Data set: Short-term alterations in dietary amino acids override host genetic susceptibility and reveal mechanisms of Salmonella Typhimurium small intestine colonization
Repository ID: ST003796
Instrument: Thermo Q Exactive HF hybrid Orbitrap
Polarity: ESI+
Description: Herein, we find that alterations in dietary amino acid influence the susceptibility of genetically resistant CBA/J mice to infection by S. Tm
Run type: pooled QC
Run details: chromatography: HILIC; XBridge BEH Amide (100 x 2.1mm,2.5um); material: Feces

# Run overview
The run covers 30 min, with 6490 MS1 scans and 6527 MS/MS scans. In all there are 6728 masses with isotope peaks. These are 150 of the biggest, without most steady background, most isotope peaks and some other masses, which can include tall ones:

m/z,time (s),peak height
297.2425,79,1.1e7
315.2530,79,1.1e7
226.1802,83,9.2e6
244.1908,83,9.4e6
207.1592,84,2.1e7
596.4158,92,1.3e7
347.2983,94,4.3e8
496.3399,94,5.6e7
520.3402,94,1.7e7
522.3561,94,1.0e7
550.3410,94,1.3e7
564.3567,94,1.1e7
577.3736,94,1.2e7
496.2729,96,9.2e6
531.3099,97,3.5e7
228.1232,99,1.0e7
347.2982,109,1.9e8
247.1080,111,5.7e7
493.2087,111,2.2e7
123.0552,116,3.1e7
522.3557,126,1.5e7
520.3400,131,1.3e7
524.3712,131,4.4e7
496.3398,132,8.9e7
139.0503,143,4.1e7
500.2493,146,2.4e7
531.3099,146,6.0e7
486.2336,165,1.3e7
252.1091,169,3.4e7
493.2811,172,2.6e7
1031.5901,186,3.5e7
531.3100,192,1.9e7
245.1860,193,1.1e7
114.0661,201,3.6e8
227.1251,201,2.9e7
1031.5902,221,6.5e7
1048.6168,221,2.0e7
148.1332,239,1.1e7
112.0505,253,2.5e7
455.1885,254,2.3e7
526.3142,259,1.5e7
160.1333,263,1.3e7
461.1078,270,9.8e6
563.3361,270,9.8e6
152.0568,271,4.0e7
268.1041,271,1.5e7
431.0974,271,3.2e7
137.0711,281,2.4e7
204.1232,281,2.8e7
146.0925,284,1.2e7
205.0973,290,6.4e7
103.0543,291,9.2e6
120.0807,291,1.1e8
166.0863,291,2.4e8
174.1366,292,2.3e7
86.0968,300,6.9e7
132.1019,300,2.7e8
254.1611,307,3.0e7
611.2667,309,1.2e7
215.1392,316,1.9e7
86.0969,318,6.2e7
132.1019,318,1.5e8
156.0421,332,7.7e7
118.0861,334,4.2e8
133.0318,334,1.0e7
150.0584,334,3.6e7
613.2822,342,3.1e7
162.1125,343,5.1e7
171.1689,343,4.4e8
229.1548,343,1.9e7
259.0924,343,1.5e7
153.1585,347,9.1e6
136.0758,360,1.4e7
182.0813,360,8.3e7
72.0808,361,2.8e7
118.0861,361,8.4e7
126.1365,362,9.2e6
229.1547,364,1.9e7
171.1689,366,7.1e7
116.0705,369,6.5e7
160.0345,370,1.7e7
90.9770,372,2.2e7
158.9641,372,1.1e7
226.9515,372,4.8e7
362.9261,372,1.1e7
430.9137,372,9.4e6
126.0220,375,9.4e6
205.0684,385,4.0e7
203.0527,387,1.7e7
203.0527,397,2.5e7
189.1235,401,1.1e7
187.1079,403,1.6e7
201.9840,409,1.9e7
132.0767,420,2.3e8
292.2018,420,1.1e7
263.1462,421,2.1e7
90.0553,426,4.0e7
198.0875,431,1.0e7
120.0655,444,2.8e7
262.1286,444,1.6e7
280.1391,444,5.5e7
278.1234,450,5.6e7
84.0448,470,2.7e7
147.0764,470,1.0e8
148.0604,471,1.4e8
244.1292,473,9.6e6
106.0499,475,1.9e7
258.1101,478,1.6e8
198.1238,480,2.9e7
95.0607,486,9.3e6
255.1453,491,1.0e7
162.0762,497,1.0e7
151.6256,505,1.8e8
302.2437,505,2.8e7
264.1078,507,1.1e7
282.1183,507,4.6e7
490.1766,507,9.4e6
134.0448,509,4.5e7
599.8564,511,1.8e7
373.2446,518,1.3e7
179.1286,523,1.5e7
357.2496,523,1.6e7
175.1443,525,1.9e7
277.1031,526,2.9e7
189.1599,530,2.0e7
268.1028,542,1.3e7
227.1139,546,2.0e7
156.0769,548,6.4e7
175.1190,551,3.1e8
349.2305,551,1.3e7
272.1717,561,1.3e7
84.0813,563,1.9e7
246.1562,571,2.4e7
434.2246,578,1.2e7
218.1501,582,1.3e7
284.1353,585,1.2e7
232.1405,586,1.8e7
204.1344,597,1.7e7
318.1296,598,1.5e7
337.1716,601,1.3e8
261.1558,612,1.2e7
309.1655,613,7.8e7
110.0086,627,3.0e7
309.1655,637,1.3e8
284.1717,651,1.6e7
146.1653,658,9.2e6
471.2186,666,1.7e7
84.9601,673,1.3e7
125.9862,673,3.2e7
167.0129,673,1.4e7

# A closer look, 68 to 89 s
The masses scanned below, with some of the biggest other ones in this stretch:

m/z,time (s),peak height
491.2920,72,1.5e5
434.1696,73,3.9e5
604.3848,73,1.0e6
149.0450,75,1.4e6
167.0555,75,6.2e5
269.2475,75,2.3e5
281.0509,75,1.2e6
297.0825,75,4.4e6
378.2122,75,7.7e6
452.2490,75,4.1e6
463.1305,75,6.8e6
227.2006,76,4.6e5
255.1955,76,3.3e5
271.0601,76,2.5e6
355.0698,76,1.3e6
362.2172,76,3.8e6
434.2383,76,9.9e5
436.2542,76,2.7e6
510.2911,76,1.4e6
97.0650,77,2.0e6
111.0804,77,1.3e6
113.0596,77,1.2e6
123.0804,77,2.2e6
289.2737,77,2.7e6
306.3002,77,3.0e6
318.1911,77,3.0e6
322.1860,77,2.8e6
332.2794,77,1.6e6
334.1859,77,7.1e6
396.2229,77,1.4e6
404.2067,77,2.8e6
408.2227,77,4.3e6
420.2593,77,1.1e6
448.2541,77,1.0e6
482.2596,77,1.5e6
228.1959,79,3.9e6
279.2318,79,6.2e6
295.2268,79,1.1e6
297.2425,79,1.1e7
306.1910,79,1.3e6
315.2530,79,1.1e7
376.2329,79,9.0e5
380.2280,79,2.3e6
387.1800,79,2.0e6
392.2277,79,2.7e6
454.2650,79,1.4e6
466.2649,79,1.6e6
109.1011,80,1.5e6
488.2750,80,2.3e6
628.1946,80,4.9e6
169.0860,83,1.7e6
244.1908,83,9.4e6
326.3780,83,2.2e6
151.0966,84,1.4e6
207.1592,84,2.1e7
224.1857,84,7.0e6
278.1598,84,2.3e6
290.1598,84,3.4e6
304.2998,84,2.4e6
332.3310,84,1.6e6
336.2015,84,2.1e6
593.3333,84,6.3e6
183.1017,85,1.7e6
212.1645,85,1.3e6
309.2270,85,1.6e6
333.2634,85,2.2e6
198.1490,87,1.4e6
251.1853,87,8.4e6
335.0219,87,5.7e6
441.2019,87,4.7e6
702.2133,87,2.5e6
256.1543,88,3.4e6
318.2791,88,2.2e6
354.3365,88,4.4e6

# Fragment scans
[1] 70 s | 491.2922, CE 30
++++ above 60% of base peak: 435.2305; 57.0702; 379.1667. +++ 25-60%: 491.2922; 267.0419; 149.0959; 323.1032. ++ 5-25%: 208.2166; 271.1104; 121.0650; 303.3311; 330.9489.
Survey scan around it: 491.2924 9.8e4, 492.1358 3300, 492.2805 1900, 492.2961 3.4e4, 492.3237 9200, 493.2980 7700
C28H44O5P+; most likely C28H43O5P as [M+H]+. No structure assigned. Estimated probability 0.97.
Annotated peaks:
  57.0702 C4H9+
  121.0650 C8H9O+
  149.0959 C10H13O+
  267.0419 C12H12O5P+
  271.1104 C13H20O4P+
  379.1667 C20H28O5P+
  435.2305 C24H36O5P+ (C4H8 lost)
  491.2922 C28H44O5P+ precursor

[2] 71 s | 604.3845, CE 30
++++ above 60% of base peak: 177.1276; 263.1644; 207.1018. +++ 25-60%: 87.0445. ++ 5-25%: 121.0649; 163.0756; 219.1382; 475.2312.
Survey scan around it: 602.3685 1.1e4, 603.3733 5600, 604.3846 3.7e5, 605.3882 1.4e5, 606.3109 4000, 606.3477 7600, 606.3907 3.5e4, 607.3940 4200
Composition C34H54NO8+; not identified further. Estimated probability 0.98. Class: Benzene and substituted derivatives.
Annotated peaks:
  87.0445 C4H7O2+
  121.0649 C8H9O+
  163.0756 C10H11O2+
  177.1276 C12H17O+
  207.1018 C12H15O3+
  219.1382 C14H19O2+
  263.1644 C16H23O3+

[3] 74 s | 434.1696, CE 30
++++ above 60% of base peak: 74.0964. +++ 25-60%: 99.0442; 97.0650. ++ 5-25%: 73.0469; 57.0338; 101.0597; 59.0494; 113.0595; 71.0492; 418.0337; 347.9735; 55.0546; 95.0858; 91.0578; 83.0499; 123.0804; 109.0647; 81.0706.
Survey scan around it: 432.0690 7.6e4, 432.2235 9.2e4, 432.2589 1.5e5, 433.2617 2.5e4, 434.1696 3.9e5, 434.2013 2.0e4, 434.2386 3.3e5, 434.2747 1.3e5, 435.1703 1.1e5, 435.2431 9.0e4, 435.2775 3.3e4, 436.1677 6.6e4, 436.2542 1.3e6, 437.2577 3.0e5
Fragments with one fitting formula: 123.0804 C8H11O+, 113.0595 C6H9O2+, 109.0647 C7H9O+, 101.0597 C5H9O2+, 99.0442 C5H7O2+, 97.0650 C6H9O+, 95.0858 C7H11+, 74.0964 C4H12N+, 71.0492 C4H7O+, 59.0494 C3H7O+, 57.0338 C3H5O+, 55.0546 C4H7+. The spectrum may be mixed.

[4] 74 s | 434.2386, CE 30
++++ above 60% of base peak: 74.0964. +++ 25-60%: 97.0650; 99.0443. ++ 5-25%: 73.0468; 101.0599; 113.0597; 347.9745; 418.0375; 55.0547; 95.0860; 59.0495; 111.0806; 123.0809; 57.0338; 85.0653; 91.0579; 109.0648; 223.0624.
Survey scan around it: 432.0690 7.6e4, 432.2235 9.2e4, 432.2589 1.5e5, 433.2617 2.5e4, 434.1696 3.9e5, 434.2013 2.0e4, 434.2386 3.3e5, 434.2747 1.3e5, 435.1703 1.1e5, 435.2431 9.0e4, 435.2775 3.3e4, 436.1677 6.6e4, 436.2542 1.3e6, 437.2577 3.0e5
Composition C20H36NO9+; not identified further. Estimated probability 0.92.
Annotated peaks:
  55.0547 C4H7+
  57.0338 C3H5O+
  59.0495 C3H7O+
  74.0964 C4H12N+
  85.0653 C5H9O+
  95.0860 C7H11+
  97.0650 C6H9O+
  99.0443 C5H7O2+
  101.0599 C5H9O2+
  109.0648 C7H9O+
  111.0806 C7H11O+
  113.0597 C6H9O2+
  123.0809 C8H11O+
  223.0624 C14H9NO2+•

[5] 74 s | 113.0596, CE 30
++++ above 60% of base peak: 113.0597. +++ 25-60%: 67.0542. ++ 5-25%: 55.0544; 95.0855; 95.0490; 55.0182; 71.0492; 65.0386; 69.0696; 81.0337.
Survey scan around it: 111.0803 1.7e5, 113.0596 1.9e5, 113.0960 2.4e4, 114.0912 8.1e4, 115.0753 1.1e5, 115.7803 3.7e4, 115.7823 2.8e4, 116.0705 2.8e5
C6H9O2+; most likely C6H8O2 as [M+H]+. No structure assigned. Estimated probability 1.00.
Annotated peaks:
  55.0182 C3H3O+ (C3H6O lost)
  55.0544 C4H7+ (C2H2O2 lost)
  65.0386 C5H5+ (CH4O2 lost)
  67.0542 C5H7+ (CH2O2 lost)
  69.0696 C5H9+ (CO2 lost)
  71.0492 C4H7O+ (C2H2O lost)
  81.0337 C5H5O+ (CH4O lost)
  95.0490 C6H7O+ (H2O lost)
  113.0597 C6H9O2+ precursor

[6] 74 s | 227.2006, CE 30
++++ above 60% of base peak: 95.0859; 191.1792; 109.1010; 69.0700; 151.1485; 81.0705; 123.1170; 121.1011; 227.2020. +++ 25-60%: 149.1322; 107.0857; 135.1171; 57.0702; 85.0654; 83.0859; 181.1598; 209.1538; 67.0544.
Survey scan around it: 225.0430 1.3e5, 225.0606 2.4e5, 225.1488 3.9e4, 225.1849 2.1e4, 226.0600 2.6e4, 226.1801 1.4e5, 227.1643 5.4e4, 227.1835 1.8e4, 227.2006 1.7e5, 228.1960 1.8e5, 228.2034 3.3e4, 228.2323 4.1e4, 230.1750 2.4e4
C14H27O2+; most likely C14H26O2 as [M+H]+. No structure assigned. Estimated probability 0.90.
Annotated peaks:
  57.0702 C4H9+
  67.0544 C5H7+
  69.0700 C5H9+
  81.0705 C6H9+
  83.0859 C6H11+
  85.0654 C5H9O+
  95.0859 C7H11+
  107.0857 C8H11+
  109.1010 C8H13+
  121.1011 C9H13+
  123.1170 C9H15+
  149.1322 C11H17+
  151.1485 C11H19+ (C3H8O2 lost)
  181.1598 C12H21O+ (C2H6O lost)
  191.1792 C14H23+ (2 H2O lost)
  227.2020 C14H27O2+ precursor

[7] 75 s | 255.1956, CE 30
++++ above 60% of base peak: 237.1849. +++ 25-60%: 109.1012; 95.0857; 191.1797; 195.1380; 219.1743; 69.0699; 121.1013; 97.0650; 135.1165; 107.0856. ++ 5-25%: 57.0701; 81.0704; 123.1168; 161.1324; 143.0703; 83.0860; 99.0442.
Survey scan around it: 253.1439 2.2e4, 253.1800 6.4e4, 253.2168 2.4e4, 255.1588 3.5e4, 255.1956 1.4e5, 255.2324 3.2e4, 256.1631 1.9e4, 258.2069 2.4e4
Composition C15H27O3+; not identified further. Estimated probability 1.00.
Annotated peaks:
  57.0701 C4H9+
  69.0699 C5H9+
  81.0704 C6H9+
  83.0860 C6H11+
  95.0857 C7H11+
  97.0650 C6H9O+
  99.0442 C5H7O2+
  107.0856 C8H11+
  109.1012 C8H13+
  121.1013 C9H13+
  123.1168 C9H15+
  135.1165 C10H15+
  143.0703 C7H11O3+
  161.1324 C12H17+
  191.1797 C14H23+ (CH2O2 + H2O lost)
  195.1380 C12H19O2+ (C3H8O lost)
  219.1743 C15H23O+ (2 H2O lost)
  237.1849 C15H25O2+ (H2O lost)

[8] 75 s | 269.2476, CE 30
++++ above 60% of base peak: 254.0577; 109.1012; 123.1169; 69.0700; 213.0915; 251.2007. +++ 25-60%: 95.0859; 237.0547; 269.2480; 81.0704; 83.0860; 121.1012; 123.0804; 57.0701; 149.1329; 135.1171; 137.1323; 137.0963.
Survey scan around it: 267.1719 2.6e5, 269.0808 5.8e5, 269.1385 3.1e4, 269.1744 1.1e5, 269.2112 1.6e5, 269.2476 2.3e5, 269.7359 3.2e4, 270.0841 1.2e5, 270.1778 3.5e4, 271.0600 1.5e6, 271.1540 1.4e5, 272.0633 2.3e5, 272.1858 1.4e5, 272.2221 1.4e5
C17H33O2+; most likely C17H32O2 as [M+H]+. No structure assigned. Estimated probability 0.81. The spectrum may be mixed.
Annotated peaks:
  57.0701 C4H9+
  69.0700 C5H9+
  81.0704 C6H9+
  83.0860 C6H11+
  95.0859 C7H11+
  109.1012 C8H13+
  121.1012 C9H13+
  123.0804 C8H11O+
  123.1169 C9H15+
  135.1171 C10H15+
  137.0963 C9H13O+
  137.1323 C10H17+
  269.2480 C17H33O2+ precursor
Candidates for C17H32O2 [M+H]+, with the chance of each:
  CC(O)CC1C(C)(O)CCC2C(C)(C)CCCC21C: 0.16
  not listed: 0.84

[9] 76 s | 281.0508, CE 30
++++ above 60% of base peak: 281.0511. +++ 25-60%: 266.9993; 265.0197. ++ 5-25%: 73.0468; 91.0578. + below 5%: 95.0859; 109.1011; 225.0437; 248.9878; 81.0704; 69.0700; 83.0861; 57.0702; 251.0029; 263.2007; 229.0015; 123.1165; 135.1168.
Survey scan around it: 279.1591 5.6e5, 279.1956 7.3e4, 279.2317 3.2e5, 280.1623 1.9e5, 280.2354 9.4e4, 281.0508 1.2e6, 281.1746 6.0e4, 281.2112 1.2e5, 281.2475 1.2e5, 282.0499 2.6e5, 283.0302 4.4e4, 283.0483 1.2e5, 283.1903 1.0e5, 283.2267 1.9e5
Reads as siloxane background ion. Estimated probability 0.95.

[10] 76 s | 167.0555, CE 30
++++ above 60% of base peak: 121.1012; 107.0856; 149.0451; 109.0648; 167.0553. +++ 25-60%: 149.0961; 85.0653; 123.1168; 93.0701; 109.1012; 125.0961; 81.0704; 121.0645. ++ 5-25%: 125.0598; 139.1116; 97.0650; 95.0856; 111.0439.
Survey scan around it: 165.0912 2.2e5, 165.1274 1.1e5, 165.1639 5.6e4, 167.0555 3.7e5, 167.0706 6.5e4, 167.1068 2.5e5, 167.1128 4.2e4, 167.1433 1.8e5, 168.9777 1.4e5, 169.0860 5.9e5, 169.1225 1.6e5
Mass differences fit H2O to 149.0451. Fragments with one fitting formula: 149.0451 C5H9O5+, 121.0645 C8H9O+, 111.0439 C6H7O2+, 97.0650 C6H9O+. The spectrum may be mixed.

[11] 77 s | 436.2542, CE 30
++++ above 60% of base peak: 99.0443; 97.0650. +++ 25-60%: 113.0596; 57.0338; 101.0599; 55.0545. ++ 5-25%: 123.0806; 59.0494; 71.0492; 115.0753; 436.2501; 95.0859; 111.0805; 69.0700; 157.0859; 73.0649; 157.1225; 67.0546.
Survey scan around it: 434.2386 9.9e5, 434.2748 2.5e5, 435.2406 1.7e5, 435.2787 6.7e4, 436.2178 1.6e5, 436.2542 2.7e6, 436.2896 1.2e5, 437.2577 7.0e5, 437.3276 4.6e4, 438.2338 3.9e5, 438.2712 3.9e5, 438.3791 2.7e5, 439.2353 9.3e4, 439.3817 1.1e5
C20H38NO9+; most likely C20H34O9 as [M+NH4]+. No structure assigned. Estimated probability 0.95.
Annotated peaks:
  55.0545 C4H7+
  57.0338 C3H5O+
  59.0494 C3H7O+
  67.0546 C5H7+
  69.0700 C5H9+
  71.0492 C4H7O+
  73.0649 C4H9O+
  95.0859 C7H11+
  97.0650 C6H9O+
  99.0443 C5H7O2+
  101.0599 C5H9O2+
  111.0805 C7H11O+
  113.0596 C6H9O2+
  115.0753 C6H11O2+
  123.0806 C8H11O+
  157.0859 C8H13O3+
  157.1225 C9H17O2+
  436.2501 C20H38NO9+ precursor

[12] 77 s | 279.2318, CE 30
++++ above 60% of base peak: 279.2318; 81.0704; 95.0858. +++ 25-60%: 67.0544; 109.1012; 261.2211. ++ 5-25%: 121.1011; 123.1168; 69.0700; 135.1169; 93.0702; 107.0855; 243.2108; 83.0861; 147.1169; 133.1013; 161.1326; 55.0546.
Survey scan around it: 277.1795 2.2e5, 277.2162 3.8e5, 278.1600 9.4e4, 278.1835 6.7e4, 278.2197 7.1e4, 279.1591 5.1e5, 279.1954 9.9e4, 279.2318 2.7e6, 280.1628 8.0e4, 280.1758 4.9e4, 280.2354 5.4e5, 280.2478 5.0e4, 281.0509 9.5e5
Composition C18H31O2+; not identified further. Estimated probability 1.00.
Annotated peaks:
  55.0546 C4H7+
  67.0544 C5H7+
  69.0700 C5H9+
  81.0704 C6H9+
  83.0861 C6H11+
  93.0702 C7H9+
  95.0858 C7H11+
  107.0855 C8H11+
  109.1012 C8H13+
  121.1011 C9H13+
  123.1168 C9H15+
  133.1013 C10H13+
  135.1169 C10H15+
  147.1169 C11H15+
  161.1326 C12H17+
  243.2108 C18H27+ (2 H2O lost)
  261.2211 C18H29O+ (H2O lost)
  279.2318 C18H31O2+ precursor

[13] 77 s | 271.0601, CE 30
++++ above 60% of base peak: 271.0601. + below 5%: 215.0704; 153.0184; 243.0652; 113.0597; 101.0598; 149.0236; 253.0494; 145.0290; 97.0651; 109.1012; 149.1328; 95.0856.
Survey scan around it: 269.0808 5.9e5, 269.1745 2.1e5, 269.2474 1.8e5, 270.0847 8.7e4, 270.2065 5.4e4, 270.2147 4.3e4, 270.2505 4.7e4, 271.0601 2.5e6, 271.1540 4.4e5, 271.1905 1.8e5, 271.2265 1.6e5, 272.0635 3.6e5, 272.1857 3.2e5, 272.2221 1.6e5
C15H10O5, [M+H]+: Genistein or an isomer (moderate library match). c1cc(O)ccc1-c1coc2cc(O)cc(O)c2c1=O.
Annotated peaks:
  145.0290 C9H5O2+
  149.0236 C8H5O3+
  153.0184 C7H5O4+
  215.0704 C13H11O3+ (C2O2 lost)
  243.0652 C14H11O4+ (CO lost)
  253.0494 C15H9O4+ (H2O lost)
  271.0601 C15H11O5+ precursor

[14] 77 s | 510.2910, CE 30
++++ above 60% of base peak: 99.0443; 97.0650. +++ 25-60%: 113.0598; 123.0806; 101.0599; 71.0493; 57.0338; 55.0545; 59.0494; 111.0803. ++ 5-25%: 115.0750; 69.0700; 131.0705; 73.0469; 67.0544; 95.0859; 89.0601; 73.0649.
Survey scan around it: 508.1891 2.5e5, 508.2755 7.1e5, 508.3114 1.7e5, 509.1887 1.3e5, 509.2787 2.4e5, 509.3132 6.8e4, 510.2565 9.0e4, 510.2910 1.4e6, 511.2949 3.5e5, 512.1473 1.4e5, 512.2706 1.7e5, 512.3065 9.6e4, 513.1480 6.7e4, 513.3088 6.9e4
The ion is best explained as C23H44NO11+.
Annotated peaks:
  55.0545 C4H7+
  57.0338 C3H5O+
  59.0494 C3H7O+
  67.0544 C5H7+
  69.0700 C5H9+
  71.0493 C4H7O+
  73.0649 C4H9O+
  89.0601 C4H9O2+
  95.0859 C7H11+
  97.0650 C6H9O+
  99.0443 C5H7O2+
  101.0599 C5H9O2+
  111.0803 C7H11O+
  113.0598 C6H9O2+
  115.0750 C6H11O2+
  123.0806 C8H11O+
  131.0705 C6H11O3+

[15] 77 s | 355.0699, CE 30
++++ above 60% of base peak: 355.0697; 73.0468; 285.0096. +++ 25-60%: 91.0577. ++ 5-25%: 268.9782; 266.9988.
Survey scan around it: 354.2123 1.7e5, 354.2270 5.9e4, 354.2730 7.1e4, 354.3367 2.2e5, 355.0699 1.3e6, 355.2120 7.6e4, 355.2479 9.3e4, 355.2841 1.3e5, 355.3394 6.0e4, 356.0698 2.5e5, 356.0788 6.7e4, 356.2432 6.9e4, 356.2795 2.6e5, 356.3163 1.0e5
Reads as siloxane background ion. Estimated probability 0.95.

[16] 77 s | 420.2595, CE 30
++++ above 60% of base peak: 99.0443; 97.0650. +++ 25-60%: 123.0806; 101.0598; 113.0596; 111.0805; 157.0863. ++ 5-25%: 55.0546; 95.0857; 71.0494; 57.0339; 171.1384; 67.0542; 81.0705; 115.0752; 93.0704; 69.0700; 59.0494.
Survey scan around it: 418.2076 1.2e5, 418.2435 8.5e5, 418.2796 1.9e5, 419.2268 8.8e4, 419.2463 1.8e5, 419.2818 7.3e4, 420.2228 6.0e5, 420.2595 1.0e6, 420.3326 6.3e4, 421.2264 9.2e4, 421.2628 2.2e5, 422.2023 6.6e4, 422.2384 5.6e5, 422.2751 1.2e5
Composition C20H38NO8+; not identified further. Estimated probability 0.94.
Annotated peaks:
  55.0546 C4H7+
  57.0339 C3H5O+
  59.0494 C3H7O+
  67.0542 C5H7+
  69.0700 C5H9+
  71.0494 C4H7O+
  81.0705 C6H9+
  93.0704 C7H9+
  95.0857 C7H11+
  97.0650 C6H9O+
  99.0443 C5H7O2+
  101.0598 C5H9O2+
  111.0805 C7H11O+
  113.0596 C6H9O2+
  115.0752 C6H11O2+
  123.0806 C8H11O+
  157.0863 C8H13O3+
  171.1384 C10H19O2+

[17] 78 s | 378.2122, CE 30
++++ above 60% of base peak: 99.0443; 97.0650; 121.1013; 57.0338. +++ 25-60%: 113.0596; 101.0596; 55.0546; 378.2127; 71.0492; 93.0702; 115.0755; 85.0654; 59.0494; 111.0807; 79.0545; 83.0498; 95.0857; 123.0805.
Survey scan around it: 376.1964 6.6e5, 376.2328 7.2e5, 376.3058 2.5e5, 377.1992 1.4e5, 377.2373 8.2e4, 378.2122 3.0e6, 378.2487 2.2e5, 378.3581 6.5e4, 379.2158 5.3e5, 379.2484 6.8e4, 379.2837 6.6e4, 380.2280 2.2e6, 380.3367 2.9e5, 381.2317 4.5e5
Composition C17H32NO8+; not identified further. Estimated probability 0.91.
Annotated peaks:
  55.0546 C4H7+
  57.0338 C3H5O+
  59.0494 C3H7O+
  71.0492 C4H7O+
  79.0545 C6H7+
  83.0498 C5H7O+
  85.0654 C5H9O+
  93.0702 C7H9+
  95.0857 C7H11+
  97.0650 C6H9O+
  99.0443 C5H7O2+
  101.0596 C5H9O2+
  111.0807 C7H11O+
  113.0596 C6H9O2+
  115.0755 C6H11O2+
  121.1013 C9H13+
  123.0805 C8H11O+
  378.2127 C17H32NO8+ precursor

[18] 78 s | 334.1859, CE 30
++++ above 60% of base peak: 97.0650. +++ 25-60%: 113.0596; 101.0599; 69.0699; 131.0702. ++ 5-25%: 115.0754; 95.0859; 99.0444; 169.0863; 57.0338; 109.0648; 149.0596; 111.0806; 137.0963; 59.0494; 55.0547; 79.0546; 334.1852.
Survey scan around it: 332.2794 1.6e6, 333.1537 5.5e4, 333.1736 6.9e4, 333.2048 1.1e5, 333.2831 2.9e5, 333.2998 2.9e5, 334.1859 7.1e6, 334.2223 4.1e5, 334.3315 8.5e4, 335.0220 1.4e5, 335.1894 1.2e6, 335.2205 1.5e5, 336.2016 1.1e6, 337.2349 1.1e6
Composition C15H28NO7+; not identified further. Estimated probability 0.98.
Annotated peaks:
  55.0547 C4H7+
  57.0338 C3H5O+
  59.0494 C3H7O+
  69.0699 C5H9+
  79.0546 C6H7+
  95.0859 C7H11+
  97.0650 C6H9O+
  99.0444 C5H7O2+
  101.0599 C5H9O2+
  109.0648 C7H9O+
  111.0806 C7H11O+
  113.0596 C6H9O2+
  115.0754 C6H11O2+
  131.0702 C6H11O3+
  137.0963 C9H13O+
  149.0596 C9H9O2+
  169.0863 C9H13O3+
  334.1852 C15H28NO7+ precursor

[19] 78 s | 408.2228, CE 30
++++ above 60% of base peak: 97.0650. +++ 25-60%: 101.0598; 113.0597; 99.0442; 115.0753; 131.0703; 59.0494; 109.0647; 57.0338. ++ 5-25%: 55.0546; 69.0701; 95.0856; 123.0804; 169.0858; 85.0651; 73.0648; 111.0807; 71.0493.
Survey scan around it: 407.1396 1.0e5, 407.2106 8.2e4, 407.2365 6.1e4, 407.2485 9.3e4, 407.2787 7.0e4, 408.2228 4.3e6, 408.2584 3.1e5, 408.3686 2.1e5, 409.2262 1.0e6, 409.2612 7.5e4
C18H34NO9+; most likely C18H30O9 as [M+NH4]+. No structure assigned. Estimated probability 0.98.
Annotated peaks:
  55.0546 C4H7+
  57.0338 C3H5O+
  59.0494 C3H7O+
  69.0701 C5H9+
  71.0493 C4H7O+
  73.0648 C4H9O+
  85.0651 C5H9O+
  95.0856 C7H11+
  97.0650 C6H9O+
  99.0442 C5H7O2+
  101.0598 C5H9O2+
  109.0647 C7H9O+
  111.0807 C7H11O+
  113.0597 C6H9O2+
  115.0753 C6H11O2+
  123.0804 C8H11O+
  131.0703 C6H11O3+
  169.0858 C9H13O3+

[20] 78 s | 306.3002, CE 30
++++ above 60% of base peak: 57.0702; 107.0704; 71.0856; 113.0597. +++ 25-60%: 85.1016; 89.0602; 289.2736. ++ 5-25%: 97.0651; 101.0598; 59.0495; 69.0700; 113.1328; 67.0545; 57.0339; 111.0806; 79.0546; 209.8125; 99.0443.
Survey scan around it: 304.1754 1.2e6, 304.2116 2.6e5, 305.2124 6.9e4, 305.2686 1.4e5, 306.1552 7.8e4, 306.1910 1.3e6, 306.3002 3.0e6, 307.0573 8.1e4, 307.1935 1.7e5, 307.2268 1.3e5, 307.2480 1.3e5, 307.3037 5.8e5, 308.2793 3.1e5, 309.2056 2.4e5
C17H40NO3+; most likely C17H36O3 as [M+NH4]+. No structure assigned. Estimated probability 0.94.
Annotated peaks:
  57.0339 C3H5O+
  57.0702 C4H9+
  59.0495 C3H7O+
  67.0545 C5H7+
  69.0700 C5H9+
  71.0856 C5H11+
  79.0546 C6H7+
  85.1016 C6H13+
  97.0651 C6H9O+
  101.0598 C5H9O2+
  107.0704 C4H11O3+
  111.0806 C7H11O+
  113.1328 C8H17+
  289.2736 C17H37O3+ (NH3 lost)
Candidates for C17H36O3 [M+NH4]+, with the chance of each:
  2-(2-tridecoxyethoxy)ethanol, CCCCCCCCCCCCCOCCOCCO: 0.16
  not listed: 0.84

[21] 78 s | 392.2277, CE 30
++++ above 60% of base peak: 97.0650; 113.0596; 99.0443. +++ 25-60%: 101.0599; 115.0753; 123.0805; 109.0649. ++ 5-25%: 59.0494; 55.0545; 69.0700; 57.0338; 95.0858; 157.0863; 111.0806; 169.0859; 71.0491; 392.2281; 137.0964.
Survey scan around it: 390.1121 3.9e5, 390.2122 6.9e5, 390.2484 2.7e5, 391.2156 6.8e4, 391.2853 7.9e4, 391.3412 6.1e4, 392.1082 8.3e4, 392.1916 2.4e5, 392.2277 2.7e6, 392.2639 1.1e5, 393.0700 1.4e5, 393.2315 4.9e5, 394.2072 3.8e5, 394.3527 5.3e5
C18H34NO8+; most likely C18H30O8 as [M+NH4]+. No structure assigned. Estimated probability 0.96.
Annotated peaks:
  55.0545 C4H7+
  57.0338 C3H5O+
  59.0494 C3H7O+
  69.0700 C5H9+
  71.0491 C4H7O+
  95.0858 C7H11+
  97.0650 C6H9O+
  99.0443 C5H7O2+
  101.0599 C5H9O2+
  109.0649 C7H9O+
  111.0806 C7H11O+
  113.0596 C6H9O2+
  115.0753 C6H11O2+
  123.0805 C8H11O+
  137.0964 C9H13O+
  157.0863 C8H13O3+
  169.0859 C9H13O3+
  392.2281 C18H34NO8+ precursor
Candidates for C18H30O8 [M+NH4]+, with the chance of each:
  CC(OCC1CO1)C(OCC1CO1)C(OCC1CO1)C(C)OCC1CO1: 0.07
  C(OCC(COCC1CO1)C(COCC1CO1)COCC1CO1)C1CO1: 0.04
  not listed: 0.89

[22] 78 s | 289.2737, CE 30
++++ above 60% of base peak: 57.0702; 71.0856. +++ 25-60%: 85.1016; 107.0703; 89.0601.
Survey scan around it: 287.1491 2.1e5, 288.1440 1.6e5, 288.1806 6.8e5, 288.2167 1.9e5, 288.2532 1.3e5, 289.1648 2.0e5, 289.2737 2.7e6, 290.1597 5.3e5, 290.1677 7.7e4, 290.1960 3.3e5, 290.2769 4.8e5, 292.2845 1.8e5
Elutes with scan 20, and together they fit one molecule, C17H36O3, as [M+NH4]+ there and [M+H]+ here. So this ion is probably C17H37O3+.
Annotated peaks:
  57.0702 C4H9+
  71.0856 C5H11+
  85.1016 C6H13+
  107.0703 C4H11O3+

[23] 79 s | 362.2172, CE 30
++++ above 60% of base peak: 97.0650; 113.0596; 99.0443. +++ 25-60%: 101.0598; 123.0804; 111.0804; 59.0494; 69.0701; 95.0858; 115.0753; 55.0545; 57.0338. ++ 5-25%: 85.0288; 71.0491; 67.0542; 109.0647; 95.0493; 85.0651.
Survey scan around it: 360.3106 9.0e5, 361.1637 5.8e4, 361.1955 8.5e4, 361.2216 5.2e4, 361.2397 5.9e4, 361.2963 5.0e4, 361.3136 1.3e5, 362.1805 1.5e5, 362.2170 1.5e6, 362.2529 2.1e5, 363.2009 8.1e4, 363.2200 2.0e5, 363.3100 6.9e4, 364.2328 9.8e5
Composition C17H32NO7+; not identified further. Estimated probability 0.98.
Annotated peaks:
  55.0545 C4H7+
  57.0338 C3H5O+
  59.0494 C3H7O+
  67.0542 C5H7+
  69.0701 C5H9+
  71.0491 C4H7O+
  85.0288 C4H5O2+
  85.0651 C5H9O+
  95.0493 C6H7O+
  95.0858 C7H11+
  97.0650 C6H9O+
  99.0443 C5H7O2+
  101.0598 C5H9O2+
  109.0647 C7H9O+
  111.0804 C7H11O+
  113.0596 C6H9O2+
  115.0753 C6H11O2+
  123.0804 C8H11O+

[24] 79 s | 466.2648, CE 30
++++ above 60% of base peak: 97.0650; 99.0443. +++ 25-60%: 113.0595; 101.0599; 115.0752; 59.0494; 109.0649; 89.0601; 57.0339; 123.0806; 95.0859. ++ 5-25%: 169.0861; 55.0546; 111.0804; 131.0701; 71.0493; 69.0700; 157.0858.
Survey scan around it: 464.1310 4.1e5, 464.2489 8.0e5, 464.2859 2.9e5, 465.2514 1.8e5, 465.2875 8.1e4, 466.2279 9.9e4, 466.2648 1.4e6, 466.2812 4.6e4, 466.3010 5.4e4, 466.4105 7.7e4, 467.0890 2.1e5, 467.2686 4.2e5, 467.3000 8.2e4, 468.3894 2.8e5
C21H40NO10+; most likely C21H36O10 as [M+NH4]+. No structure assigned. Estimated probability 0.74.
Annotated peaks:
  55.0546 C4H7+
  57.0339 C3H5O+
  59.0494 C3H7O+
  69.0700 C5H9+
  71.0493 C4H7O+
  89.0601 C4H9O2+
  95.0859 C7H11+
  97.0650 C6H9O+
  99.0443 C5H7O2+
  101.0599 C5H9O2+
  109.0649 C7H9O+
  111.0804 C7H11O+
  113.0595 C6H9O2+
  115.0752 C6H11O2+
  123.0806 C8H11O+
  131.0701 C6H11O3+
  157.0858 C8H13O3+
  169.0861 C9H13O3+

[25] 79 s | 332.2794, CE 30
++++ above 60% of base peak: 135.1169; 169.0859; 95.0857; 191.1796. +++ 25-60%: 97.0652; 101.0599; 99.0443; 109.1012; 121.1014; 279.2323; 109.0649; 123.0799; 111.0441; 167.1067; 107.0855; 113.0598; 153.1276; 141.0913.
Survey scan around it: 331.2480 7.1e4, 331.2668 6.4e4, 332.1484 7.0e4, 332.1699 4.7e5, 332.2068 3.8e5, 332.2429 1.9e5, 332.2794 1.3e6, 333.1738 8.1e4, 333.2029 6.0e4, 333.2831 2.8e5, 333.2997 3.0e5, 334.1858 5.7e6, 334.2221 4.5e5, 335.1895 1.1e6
Composition C18H38NO4+; not identified further. Another ion of the same compound would help confirm this. Estimated probability 0.97.
Annotated peaks:
  95.0857 C7H11+
  97.0652 C6H9O+
  99.0443 C5H7O2+
  101.0599 C5H9O2+
  107.0855 C8H11+
  109.0649 C7H9O+
  109.1012 C8H13+
  111.0441 C6H7O2+
  113.0598 C6H9O2+
  121.1014 C9H13+
  123.0799 C8H11O+
  135.1169 C10H15+
  141.0913 C8H13O2+
  153.1276 C10H17O+
  167.1067 C10H15O2+
  169.0859 C9H13O3+
  279.2323 C18H31O2+ (2 H2O + NH3 lost)

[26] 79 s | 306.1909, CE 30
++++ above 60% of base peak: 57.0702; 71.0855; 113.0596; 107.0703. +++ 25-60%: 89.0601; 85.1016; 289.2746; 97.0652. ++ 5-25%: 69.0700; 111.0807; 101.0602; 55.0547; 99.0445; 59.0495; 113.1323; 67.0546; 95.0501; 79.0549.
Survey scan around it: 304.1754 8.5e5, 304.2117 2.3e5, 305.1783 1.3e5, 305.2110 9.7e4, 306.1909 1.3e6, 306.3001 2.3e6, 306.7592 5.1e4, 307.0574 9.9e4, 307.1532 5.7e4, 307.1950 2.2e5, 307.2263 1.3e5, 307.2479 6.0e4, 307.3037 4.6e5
Composition C14H28NO6+; not identified further. Estimated probability 0.99.
Annotated peaks:
  55.0547 C4H7+
  57.0702 C4H9+
  59.0495 C3H7O+
  67.0546 C5H7+
  69.0700 C5H9+
  71.0855 C5H11+
  79.0549 C6H7+
  85.1016 C6H13+
  89.0601 C4H9O2+
  95.0501 C6H7O+
  97.0652 C6H9O+
  99.0445 C5H7O2+
  101.0602 C5H9O2+
  107.0703 C4H11O3+
  111.0807 C7H11O+
  113.0596 C6H9O2+
  113.1323 C8H17+

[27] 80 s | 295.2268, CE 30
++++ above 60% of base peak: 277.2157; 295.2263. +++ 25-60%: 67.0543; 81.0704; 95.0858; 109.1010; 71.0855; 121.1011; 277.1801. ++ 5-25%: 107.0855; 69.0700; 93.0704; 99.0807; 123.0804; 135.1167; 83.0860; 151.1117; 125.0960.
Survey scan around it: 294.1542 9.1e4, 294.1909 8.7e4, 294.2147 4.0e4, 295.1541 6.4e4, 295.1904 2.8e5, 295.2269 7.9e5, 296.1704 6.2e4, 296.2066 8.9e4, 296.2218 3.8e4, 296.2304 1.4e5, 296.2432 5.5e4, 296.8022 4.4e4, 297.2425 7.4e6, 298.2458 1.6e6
Composition C18H31O3+; not identified further. Estimated probability 1.00.
Annotated peaks:
  67.0543 C5H7+
  69.0700 C5H9+
  71.0855 C5H11+
  81.0704 C6H9+
  83.0860 C6H11+
  93.0704 C7H9+
  95.0858 C7H11+
  99.0807 C6H11O+
  107.0855 C8H11+
  109.1010 C8H13+
  121.1011 C9H13+
  123.0804 C8H11O+
  125.0960 C8H13O+
  135.1167 C10H15+
  151.1117 C10H15O+
  277.2157 C18H29O2+ (H2O lost)
  295.2263 C18H31O3+ precursor

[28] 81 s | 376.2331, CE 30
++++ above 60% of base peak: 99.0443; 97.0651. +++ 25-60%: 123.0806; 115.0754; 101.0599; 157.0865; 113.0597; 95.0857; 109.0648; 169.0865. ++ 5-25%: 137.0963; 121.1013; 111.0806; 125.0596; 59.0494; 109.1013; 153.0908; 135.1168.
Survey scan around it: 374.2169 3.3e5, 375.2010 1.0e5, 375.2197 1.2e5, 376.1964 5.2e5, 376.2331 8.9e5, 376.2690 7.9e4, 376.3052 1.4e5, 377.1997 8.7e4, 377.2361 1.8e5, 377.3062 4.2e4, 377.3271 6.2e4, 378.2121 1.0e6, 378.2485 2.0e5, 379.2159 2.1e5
C18H34NO7+; most likely C18H30O7 as [M+NH4]+. No structure assigned. Estimated probability 0.93.
Annotated peaks:
  59.0494 C3H7O+
  95.0857 C7H11+
  97.0651 C6H9O+
  99.0443 C5H7O2+
  101.0599 C5H9O2+
  109.0648 C7H9O+
  109.1013 C8H13+
  111.0806 C7H11O+
  113.0597 C6H9O2+
  115.0754 C6H11O2+
  121.1013 C9H13+
  123.0806 C8H11O+
  125.0596 C7H9O2+
  135.1168 C10H15+
  137.0963 C9H13O+
  153.0908 C9H13O2+
  157.0865 C8H13O3+
  169.0865 C9H13O3+

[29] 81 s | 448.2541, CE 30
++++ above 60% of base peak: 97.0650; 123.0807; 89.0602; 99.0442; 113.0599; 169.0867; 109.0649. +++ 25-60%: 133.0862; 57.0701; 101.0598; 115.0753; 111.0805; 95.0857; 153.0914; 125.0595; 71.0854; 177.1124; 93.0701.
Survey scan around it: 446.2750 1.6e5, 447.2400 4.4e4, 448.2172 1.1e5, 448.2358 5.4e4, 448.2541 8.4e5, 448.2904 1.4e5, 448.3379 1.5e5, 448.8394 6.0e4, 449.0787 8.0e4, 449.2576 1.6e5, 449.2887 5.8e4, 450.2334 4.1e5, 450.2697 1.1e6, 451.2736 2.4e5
Best ion formula, uncertain: C21H38NO9+. Another ion of the same compound would help confirm this. Estimated probability 0.73.
Annotated peaks:
  57.0701 C4H9+
  71.0854 C5H11+
  89.0602 C4H9O2+
  93.0701 C7H9+
  95.0857 C7H11+
  97.0650 C6H9O+
  99.0442 C5H7O2+
  101.0598 C5H9O2+
  109.0649 C7H9O+
  111.0805 C7H11O+
  113.0599 C6H9O2+
  115.0753 C6H11O2+
  123.0807 C8H11O+
  125.0595 C7H9O2+
  133.0862 C6H13O3+
  153.0914 C9H13O2+
  169.0867 C9H13O3+
  177.1124 C8H17O4+

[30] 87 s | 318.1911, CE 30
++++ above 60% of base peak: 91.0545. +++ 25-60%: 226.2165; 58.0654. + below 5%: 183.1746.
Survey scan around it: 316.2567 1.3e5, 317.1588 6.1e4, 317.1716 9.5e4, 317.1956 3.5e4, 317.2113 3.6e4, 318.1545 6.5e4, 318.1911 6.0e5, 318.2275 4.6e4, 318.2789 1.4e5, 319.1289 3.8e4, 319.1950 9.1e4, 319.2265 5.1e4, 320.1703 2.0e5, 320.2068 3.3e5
Composition C15H28NO6+; not identified further. This scan alone may not settle the call. Estimated probability 0.92.
Annotated peaks:
  91.0545 C7H7+
  183.1746 C12H23O+

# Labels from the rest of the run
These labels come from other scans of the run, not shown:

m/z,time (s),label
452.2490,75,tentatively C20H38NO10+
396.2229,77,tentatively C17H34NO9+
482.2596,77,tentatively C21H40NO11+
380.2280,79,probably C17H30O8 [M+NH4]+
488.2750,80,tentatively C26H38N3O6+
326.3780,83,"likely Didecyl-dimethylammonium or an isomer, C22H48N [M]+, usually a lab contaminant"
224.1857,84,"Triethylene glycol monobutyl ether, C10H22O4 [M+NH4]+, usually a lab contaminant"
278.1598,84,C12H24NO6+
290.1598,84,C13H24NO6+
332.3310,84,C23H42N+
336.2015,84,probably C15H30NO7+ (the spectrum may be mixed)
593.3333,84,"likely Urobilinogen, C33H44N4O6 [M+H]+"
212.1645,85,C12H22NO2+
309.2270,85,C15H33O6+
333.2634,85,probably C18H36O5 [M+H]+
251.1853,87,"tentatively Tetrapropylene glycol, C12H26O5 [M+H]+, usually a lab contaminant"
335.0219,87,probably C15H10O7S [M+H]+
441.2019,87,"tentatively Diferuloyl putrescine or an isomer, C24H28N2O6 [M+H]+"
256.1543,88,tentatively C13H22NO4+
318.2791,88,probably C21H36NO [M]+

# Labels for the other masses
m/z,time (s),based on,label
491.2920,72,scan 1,probably C28H43O5P [M+H]+
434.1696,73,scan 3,unknown
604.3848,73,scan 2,C34H54NO8+
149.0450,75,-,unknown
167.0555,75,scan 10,unknown
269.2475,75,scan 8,probably C17H32O2 [M+H]+ (the spectrum may be mixed)
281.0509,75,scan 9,probably a siloxane background ion
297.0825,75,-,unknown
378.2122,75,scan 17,C17H32NO8+
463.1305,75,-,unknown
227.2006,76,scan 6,probably C14H26O2 [M+H]+
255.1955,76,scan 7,C15H27O3+
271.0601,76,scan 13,"tentatively Genistein or an isomer, C15H10O5 [M+H]+"
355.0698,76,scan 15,probably a siloxane background ion
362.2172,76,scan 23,"C17H32NO7+, in a PEG-type series, so probably a contaminant"
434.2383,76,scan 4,C20H36NO9+
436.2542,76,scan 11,"probably C20H34O9 [M+NH4]+, in a PEG-type series, so probably a contaminant"
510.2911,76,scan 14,C23H44NO11+
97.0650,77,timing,probably an in-source fragment of the molecule that gives 408.2227 (C18H30O9)
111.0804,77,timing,probably an in-source fragment of the molecule that gives 408.2227 (C18H30O9)
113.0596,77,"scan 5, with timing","C6H9O2+, probably an in-source fragment of the molecule that gives 408.2227 (C18H30O9)"
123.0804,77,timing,probably an in-source fragment of the molecule that gives 408.2227 (C18H30O9)
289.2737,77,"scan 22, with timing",probably [M+H]+ of the molecule that gives 306.3002 (C17H36O3)
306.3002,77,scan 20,probably C17H36O3 [M+NH4]+
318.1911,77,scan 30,"probably C15H28NO6+, in a PEG-type series, so probably a contaminant"
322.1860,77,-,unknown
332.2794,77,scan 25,"probably C18H38NO4+, which with 315.2530 and 279.2318 fits [M+NH4]+ of C18H34O4"
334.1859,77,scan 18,C15H28NO7+
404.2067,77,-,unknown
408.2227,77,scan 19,probably C18H30O9 [M+NH4]+
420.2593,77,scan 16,C20H38NO8+
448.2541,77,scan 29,tentatively C21H38NO9+
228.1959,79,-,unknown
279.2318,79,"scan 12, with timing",probably [M+H-2H2O]+ of the molecule that gives 332.2794 (C18H34O4)
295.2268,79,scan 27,C18H31O3+
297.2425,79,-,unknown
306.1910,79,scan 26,C14H28NO6+
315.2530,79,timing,probably [M+H]+ of the molecule that gives 332.2794 (C18H34O4)
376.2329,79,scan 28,probably C18H30O7 [M+NH4]+
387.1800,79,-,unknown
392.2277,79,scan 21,"probably C18H30O8 [M+NH4]+, in a PEG-type series, so probably a contaminant"
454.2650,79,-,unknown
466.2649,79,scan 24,probably C21H36O10 [M+NH4]+
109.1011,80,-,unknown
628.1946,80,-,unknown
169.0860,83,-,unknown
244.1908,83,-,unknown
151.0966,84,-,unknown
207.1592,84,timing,"probably [M+H]+ of the molecule that gives 224.1857 (Triethylene glycol monobutyl ether), usually a lab contaminant"
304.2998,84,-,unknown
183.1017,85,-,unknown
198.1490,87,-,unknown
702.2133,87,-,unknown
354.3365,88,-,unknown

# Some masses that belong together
- At 77 s, 5 masses probably come from one molecule, C18H30O9: 408.2227 [M+NH4]+, 97.0650 fragment, 111.0804 fragment, 113.0596 fragment and 123.0804 fragment.
- At 77 s, 2 masses probably come from one molecule, C17H36O3: 306.3002 [M+NH4]+ and 289.2737 [M+H]+.
- At 77 s, 3 masses probably come from one molecule, C18H34O4: 332.2794 [M+NH4]+, 315.2530 [M+H]+ and 279.2318 [M+H-2H2O]+.
- At 84 s, 2 masses probably come from one molecule, Triethylene glycol monobutyl ether (C10H22O4), usually a lab contaminant: 224.1857 [M+NH4]+ and 207.1592 [M+H]+.